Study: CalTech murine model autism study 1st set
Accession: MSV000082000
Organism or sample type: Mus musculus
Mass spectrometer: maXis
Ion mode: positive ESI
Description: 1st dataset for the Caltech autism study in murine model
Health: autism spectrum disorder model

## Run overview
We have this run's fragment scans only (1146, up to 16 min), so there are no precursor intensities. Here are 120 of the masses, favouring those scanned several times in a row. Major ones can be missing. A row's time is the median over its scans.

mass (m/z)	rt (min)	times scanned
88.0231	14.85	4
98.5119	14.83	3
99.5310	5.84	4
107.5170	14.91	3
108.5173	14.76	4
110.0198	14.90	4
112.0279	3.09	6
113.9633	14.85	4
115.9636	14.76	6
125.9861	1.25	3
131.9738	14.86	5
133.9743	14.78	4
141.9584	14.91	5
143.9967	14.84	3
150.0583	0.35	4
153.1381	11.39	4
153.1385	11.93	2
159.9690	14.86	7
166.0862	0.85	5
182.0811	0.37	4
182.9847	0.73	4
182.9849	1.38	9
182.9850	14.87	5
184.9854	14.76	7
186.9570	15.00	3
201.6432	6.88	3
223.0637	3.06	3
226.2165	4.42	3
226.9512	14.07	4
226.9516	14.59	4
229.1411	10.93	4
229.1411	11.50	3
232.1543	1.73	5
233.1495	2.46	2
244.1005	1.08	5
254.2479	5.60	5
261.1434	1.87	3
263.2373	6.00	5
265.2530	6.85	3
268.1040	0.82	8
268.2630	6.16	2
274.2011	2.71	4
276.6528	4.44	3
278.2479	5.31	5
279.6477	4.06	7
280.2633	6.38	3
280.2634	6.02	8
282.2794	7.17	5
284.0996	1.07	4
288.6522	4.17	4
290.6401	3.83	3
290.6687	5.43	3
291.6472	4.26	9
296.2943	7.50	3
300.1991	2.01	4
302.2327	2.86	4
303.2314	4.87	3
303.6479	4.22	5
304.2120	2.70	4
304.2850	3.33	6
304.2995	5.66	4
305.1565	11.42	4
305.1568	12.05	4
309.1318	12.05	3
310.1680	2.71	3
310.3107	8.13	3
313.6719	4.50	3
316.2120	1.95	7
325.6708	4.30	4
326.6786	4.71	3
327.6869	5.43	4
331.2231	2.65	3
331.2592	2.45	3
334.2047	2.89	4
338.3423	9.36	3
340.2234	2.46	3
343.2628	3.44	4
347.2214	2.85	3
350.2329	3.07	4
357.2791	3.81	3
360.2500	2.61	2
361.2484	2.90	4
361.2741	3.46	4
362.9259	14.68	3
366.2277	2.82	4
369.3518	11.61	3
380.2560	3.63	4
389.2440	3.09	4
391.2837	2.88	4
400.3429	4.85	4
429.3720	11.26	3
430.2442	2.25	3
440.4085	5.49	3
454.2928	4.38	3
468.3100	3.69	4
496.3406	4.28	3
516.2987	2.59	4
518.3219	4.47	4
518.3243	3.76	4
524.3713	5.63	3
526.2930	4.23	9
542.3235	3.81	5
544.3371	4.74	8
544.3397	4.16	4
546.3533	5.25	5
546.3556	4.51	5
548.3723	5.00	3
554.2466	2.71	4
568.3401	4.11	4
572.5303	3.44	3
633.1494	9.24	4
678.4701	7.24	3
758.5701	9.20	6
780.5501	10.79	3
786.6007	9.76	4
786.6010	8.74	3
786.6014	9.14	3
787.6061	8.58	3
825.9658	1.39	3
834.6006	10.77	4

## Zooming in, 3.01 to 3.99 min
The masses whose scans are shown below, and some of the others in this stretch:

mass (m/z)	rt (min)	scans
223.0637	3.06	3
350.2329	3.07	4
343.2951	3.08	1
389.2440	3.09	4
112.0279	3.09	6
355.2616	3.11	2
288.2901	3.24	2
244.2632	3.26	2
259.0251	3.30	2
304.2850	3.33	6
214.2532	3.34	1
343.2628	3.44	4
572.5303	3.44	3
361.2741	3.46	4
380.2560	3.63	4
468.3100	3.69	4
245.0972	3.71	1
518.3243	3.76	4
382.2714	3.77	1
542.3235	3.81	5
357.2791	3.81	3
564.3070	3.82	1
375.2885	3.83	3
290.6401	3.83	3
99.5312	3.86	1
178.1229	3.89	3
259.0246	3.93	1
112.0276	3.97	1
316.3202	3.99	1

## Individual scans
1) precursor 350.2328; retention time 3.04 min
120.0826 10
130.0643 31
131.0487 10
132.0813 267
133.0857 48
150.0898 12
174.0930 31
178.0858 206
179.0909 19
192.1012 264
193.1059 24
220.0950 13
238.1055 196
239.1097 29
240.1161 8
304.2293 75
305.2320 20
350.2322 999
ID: Fragment formulas: 192.1012 C11H14NO2+, 132.0813 C9H10N+. Likely formula C20H31NO4 ([M+H]+, ion C20H32NO4+). (p = 0.97).
Chance of each structure for C20H31NO4 [M+H]+: 0.16 CCCCC(CC)COC(=O)CCNC(Cc1ccccc1)C(=O)O (in silico); 0.84 something else

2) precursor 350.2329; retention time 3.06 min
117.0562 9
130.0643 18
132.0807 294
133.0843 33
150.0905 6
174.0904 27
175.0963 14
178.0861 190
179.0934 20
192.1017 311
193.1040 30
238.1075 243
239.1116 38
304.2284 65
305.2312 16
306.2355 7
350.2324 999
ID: Fragments: 304.2284 C19H30NO2+, 238.1075 C12H16NO4+, 192.1017 C11H14NO2+, 178.0861 C10H12NO2+, 174.0904 C11H12NO+, 132.0807 C9H10N+. Likely formula C20H31NO4 ([M+H]+, ion C20H32NO4+). (p = 0.98).
Chance of each structure for C20H31NO4 [M+H]+: 0.16 CCCCC(CC)COC(=O)CCNC(Cc1ccccc1)C(=O)O (in silico); 0.84 something else

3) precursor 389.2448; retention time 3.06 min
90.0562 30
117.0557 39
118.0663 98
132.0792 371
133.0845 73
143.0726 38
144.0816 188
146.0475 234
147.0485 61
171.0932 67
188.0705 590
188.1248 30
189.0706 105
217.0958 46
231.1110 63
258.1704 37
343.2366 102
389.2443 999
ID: Likely formula C22H32N2O4 ([M+H]+, ion C22H33N2O4+). (p = 0.95).
Chance of each structure for C22H32N2O4 [M+H]+: 0.09 CCCCCCCCOC(=O)CCNC(Cc1c[nH]c2ccccc12)C(=O)O (in silico); 0.08 CCCCC(CC)COC(=O)CCNC(Cc1c[nH]c2ccccc12)C(=O)O (in silico); 0.83 something else

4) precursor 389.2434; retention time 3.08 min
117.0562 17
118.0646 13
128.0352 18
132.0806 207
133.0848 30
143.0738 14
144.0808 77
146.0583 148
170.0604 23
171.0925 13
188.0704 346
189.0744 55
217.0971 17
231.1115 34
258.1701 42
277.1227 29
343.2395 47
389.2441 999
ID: Assigned ions: 188.0704 C11H10NO2+, 132.0806 C9H10N+. Likely formula C22H32N2O4 ([M+H]+, ion C22H33N2O4+). (p = 0.98).
Chance of each structure for C22H32N2O4 [M+H]+: 0.09 CCCCCCCCOC(=O)CCNC(Cc1c[nH]c2ccccc12)C(=O)O (in silico); 0.08 CCCCC(CC)COC(=O)CCNC(Cc1c[nH]c2ccccc12)C(=O)O (in silico); 0.83 something else

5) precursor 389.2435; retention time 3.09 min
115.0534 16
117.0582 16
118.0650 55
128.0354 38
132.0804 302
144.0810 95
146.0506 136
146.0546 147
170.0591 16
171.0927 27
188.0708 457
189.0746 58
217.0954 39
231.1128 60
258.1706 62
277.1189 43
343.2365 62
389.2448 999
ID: Likely formula C22H32N2O4 ([M+H]+, ion C22H33N2O4+). (p = 0.98). Class: Carboxylic acids and derivatives.
Chance of each structure for C22H32N2O4 [M+H]+: 0.09 CCCCCCCCOC(=O)CCNC(Cc1c[nH]c2ccccc12)C(=O)O (in silico); 0.08 CCCCC(CC)COC(=O)CCNC(Cc1c[nH]c2ccccc12)C(=O)O (in silico); 0.83 something else

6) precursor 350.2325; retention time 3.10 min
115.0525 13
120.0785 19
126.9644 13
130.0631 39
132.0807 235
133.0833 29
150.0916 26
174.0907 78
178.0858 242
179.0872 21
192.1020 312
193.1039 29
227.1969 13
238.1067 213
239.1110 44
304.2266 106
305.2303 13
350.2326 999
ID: Likely formula C20H31NO4 ([M+H]+, ion C20H32NO4+). (p = 0.96).
Chance of each structure for C20H31NO4 [M+H]+: 0.16 CCCCC(CC)COC(=O)CCNC(Cc1ccccc1)C(=O)O (in silico); 0.84 something else

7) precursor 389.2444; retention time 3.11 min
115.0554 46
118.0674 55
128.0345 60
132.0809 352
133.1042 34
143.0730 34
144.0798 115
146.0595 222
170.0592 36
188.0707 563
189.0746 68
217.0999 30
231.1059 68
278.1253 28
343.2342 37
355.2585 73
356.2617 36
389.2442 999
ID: Assigned product ions: 188.0707 C11H10NO2+, 132.0809 C9H10N+. Likely formula C22H32N2O4 ([M+H]+, ion C22H33N2O4+). (p = 0.93). Class: Carboxylic acids and derivatives.
Chance of each structure for C22H32N2O4 [M+H]+: 0.09 CCCCCCCCOC(=O)CCNC(Cc1c[nH]c2ccccc12)C(=O)O (in silico); 0.08 CCCCC(CC)COC(=O)CCNC(Cc1c[nH]c2ccccc12)C(=O)O (in silico); 0.83 something else

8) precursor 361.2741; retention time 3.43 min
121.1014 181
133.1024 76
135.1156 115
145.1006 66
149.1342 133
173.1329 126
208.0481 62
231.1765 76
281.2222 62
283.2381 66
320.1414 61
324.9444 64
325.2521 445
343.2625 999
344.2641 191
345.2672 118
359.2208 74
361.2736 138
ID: Assigned ions: 343.2625 C23H35O2+, 325.2521 C23H33O+, 173.1329 C13H17+, 145.1006 C11H13+, 135.1156 C10H15+, 121.1014 C9H13+. The ion is C23H37O3+. (p = 0.99)

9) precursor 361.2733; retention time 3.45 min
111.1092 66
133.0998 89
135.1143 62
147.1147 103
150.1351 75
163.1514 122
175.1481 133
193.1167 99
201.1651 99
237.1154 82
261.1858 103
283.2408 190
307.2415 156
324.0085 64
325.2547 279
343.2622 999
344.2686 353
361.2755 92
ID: Assigned product ions: 343.2622 C23H35O2+, 307.2415 C23H31+, 283.2408 C21H31+, 175.1481 C13H19+. The ion is C23H37O3+. (p = 1.00)

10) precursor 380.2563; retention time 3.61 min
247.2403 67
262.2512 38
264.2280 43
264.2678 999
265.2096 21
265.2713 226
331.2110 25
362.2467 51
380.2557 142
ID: The ion is C18H39NO5P+.

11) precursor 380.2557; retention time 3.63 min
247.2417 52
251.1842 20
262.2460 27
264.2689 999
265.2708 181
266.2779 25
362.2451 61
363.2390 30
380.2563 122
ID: The ion is C18H39NO5P+. Some main peaks are unassigned, so the spectrum may be mixed.

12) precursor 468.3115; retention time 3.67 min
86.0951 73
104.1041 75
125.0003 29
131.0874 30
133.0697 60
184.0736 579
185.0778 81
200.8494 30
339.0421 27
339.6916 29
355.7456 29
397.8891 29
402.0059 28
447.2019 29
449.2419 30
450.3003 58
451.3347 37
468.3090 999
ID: Mass differences fit H2O to 450.3003. Ion formula probably C22H47NO7P+. This scan alone may not settle the call. (p = 0.86)

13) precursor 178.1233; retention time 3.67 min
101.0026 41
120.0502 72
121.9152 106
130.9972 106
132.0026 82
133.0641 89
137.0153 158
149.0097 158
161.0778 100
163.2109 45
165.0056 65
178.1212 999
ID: Ion formula probably C11H16NO+. This scan alone may not settle the call.

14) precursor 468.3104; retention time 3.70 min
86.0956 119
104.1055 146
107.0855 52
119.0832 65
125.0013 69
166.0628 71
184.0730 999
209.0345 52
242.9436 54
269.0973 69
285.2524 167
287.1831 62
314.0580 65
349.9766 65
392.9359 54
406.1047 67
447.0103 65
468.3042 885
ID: Fragments: 184.0730 C5H15NO4P+, 86.0956 C5H12N+. lysophosphatidylcholine; LPC 14:0; C22H46NO7P; [M+H]+. Branching and the place of the chain on the backbone are not determined.

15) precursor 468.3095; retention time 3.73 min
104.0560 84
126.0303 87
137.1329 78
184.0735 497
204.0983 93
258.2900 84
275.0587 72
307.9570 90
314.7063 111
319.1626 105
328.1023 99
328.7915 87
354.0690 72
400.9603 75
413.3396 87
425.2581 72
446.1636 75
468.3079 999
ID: Fragment formulas: 184.0735 C5H15NO4P+, 126.0303 C2H9NO3P+. Ion formula probably C22H47NO7P+.

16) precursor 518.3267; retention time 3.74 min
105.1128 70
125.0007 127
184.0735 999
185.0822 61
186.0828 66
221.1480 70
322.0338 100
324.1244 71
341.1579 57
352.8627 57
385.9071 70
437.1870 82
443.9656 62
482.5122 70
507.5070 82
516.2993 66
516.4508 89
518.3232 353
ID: Assigned ions: 184.0735 C5H15NO4P+, 125.0007 C2H6O4P+. Ion formula probably C26H49NO7P+. (p = 0.59)

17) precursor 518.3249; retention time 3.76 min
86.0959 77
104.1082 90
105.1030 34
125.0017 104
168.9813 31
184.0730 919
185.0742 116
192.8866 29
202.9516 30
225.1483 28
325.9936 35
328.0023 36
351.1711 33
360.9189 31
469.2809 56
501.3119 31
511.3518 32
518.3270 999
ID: Assigned ions: 184.0730 C5H15NO4P+, 86.0959 C5H12N+. LPC 18:3, C26H48NO7P, [M+H]+; lysophosphatidylcholine by its class-specific fragments. Double-bond position and branching are not determined.

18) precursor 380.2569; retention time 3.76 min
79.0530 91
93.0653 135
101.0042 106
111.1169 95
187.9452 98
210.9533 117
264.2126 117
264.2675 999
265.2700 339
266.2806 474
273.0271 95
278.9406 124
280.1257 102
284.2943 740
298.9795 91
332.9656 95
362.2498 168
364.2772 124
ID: Peaks explained: 284.2943 C18H38NO+, 111.1169 C8H15+, 79.0530 C6H7+. The ion is C18H39NO5P+.

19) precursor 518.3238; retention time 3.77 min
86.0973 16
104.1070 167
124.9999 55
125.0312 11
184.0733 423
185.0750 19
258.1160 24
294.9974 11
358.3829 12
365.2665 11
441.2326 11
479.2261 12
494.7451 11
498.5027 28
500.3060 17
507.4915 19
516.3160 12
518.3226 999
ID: Peaks explained: 184.0733 C5H15NO4P+, 124.9999 C2H6O4P+, 104.1070 C5H14NO+. Lipid: LPC 18:3 (C26H48NO7P, [M+H]+).

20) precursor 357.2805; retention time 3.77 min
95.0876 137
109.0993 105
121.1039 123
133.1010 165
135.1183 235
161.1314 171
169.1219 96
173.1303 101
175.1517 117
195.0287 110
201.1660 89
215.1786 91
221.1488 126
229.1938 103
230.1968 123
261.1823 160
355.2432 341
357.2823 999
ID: By mass alone: 133.1010 C10H13+. Formula: undetermined. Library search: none.

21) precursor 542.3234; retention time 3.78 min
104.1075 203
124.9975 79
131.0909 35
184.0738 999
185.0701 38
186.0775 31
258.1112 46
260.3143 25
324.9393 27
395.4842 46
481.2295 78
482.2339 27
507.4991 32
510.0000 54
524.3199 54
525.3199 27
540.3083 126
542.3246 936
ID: Fragment formulas: 184.0738 C5H15NO4P+, 104.1075 C5H14NO+. Lipid: LPC 20:5 (C28H48NO7P, [M+H]+). The chain is known only by its carbons and double bonds.

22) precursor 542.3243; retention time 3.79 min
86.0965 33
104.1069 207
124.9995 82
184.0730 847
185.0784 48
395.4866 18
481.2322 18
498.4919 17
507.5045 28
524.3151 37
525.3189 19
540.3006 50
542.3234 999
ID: Peaks explained: 524.3151 C28H47NO6P+, 184.0730 C5H15NO4P+, 124.9995 C2H6O4P+, 104.1069 C5H14NO+. Lipid: LPC 20:5 (C28H48NO7P, [M+H]+).

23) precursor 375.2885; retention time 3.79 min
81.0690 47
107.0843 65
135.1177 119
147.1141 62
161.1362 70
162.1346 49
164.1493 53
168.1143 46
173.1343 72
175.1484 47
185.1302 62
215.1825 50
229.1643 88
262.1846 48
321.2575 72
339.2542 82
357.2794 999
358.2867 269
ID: The ion is C24H39O3+. (p = 1.00)

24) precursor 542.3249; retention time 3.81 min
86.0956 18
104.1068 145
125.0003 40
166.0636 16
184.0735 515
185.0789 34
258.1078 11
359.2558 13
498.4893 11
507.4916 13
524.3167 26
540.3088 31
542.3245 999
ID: Peaks explained: 184.0735 C5H15NO4P+, 125.0003 C2H6O4P+, 104.1068 C5H14NO+. Lipid: LPC 20:5 (C28H48NO7P, [M+H]+).

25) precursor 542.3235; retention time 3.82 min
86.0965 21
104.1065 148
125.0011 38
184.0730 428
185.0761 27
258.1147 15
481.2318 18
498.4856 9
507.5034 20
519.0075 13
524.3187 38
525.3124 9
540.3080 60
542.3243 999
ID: Assigned product ions: 184.0730 C5H15NO4P+, 104.1065 C5H14NO+, 86.0965 C5H12N+. Level 3: LPC 20:5 | C28H48NO7P | [M+H]+.

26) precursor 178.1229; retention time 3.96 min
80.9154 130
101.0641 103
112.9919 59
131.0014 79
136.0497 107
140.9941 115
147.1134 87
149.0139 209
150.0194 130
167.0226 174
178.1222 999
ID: Ion formula probably C11H16NO+. This scan alone may not settle the call.

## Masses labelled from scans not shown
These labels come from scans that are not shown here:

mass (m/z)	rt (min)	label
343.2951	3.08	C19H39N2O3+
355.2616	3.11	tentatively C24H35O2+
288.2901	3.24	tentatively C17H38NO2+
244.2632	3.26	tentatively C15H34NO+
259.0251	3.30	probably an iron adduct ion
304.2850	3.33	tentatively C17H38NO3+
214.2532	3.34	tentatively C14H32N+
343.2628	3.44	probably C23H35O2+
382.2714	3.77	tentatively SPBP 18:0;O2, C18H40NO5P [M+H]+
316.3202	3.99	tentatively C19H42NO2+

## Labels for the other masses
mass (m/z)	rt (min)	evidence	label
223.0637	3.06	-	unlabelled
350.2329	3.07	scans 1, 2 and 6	probably C20H31NO4 [M+H]+
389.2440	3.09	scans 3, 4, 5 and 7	probably C22H32N2O4 [M+H]+
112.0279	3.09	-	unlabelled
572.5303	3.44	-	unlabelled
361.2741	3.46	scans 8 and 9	C23H37O3+
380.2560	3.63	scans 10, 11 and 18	probably C18H39NO5P+
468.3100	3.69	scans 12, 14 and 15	LPC 14:0, C22H46NO7P [M+H]+
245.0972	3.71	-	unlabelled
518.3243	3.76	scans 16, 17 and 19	LPC 18:3, C26H48NO7P [M+H]+
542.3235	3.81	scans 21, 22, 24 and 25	LPC 20:5, C28H48NO7P [M+H]+
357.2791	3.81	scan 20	unlabelled
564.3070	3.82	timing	probably [M+Na]+ of the molecule that gives 542.3235 (LPC 20:5)
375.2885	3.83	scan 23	C24H39O3+
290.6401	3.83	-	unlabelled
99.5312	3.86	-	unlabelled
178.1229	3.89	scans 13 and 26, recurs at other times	tentatively C11H16NO+ (perhaps background, or a peak's tail)
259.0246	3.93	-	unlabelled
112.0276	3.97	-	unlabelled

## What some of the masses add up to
- At 3.81 min, 2 masses probably come from one molecule, LPC 20:5 (C28H48NO7P): 542.3235 [M+H]+ and 564.3070 [M+Na]+.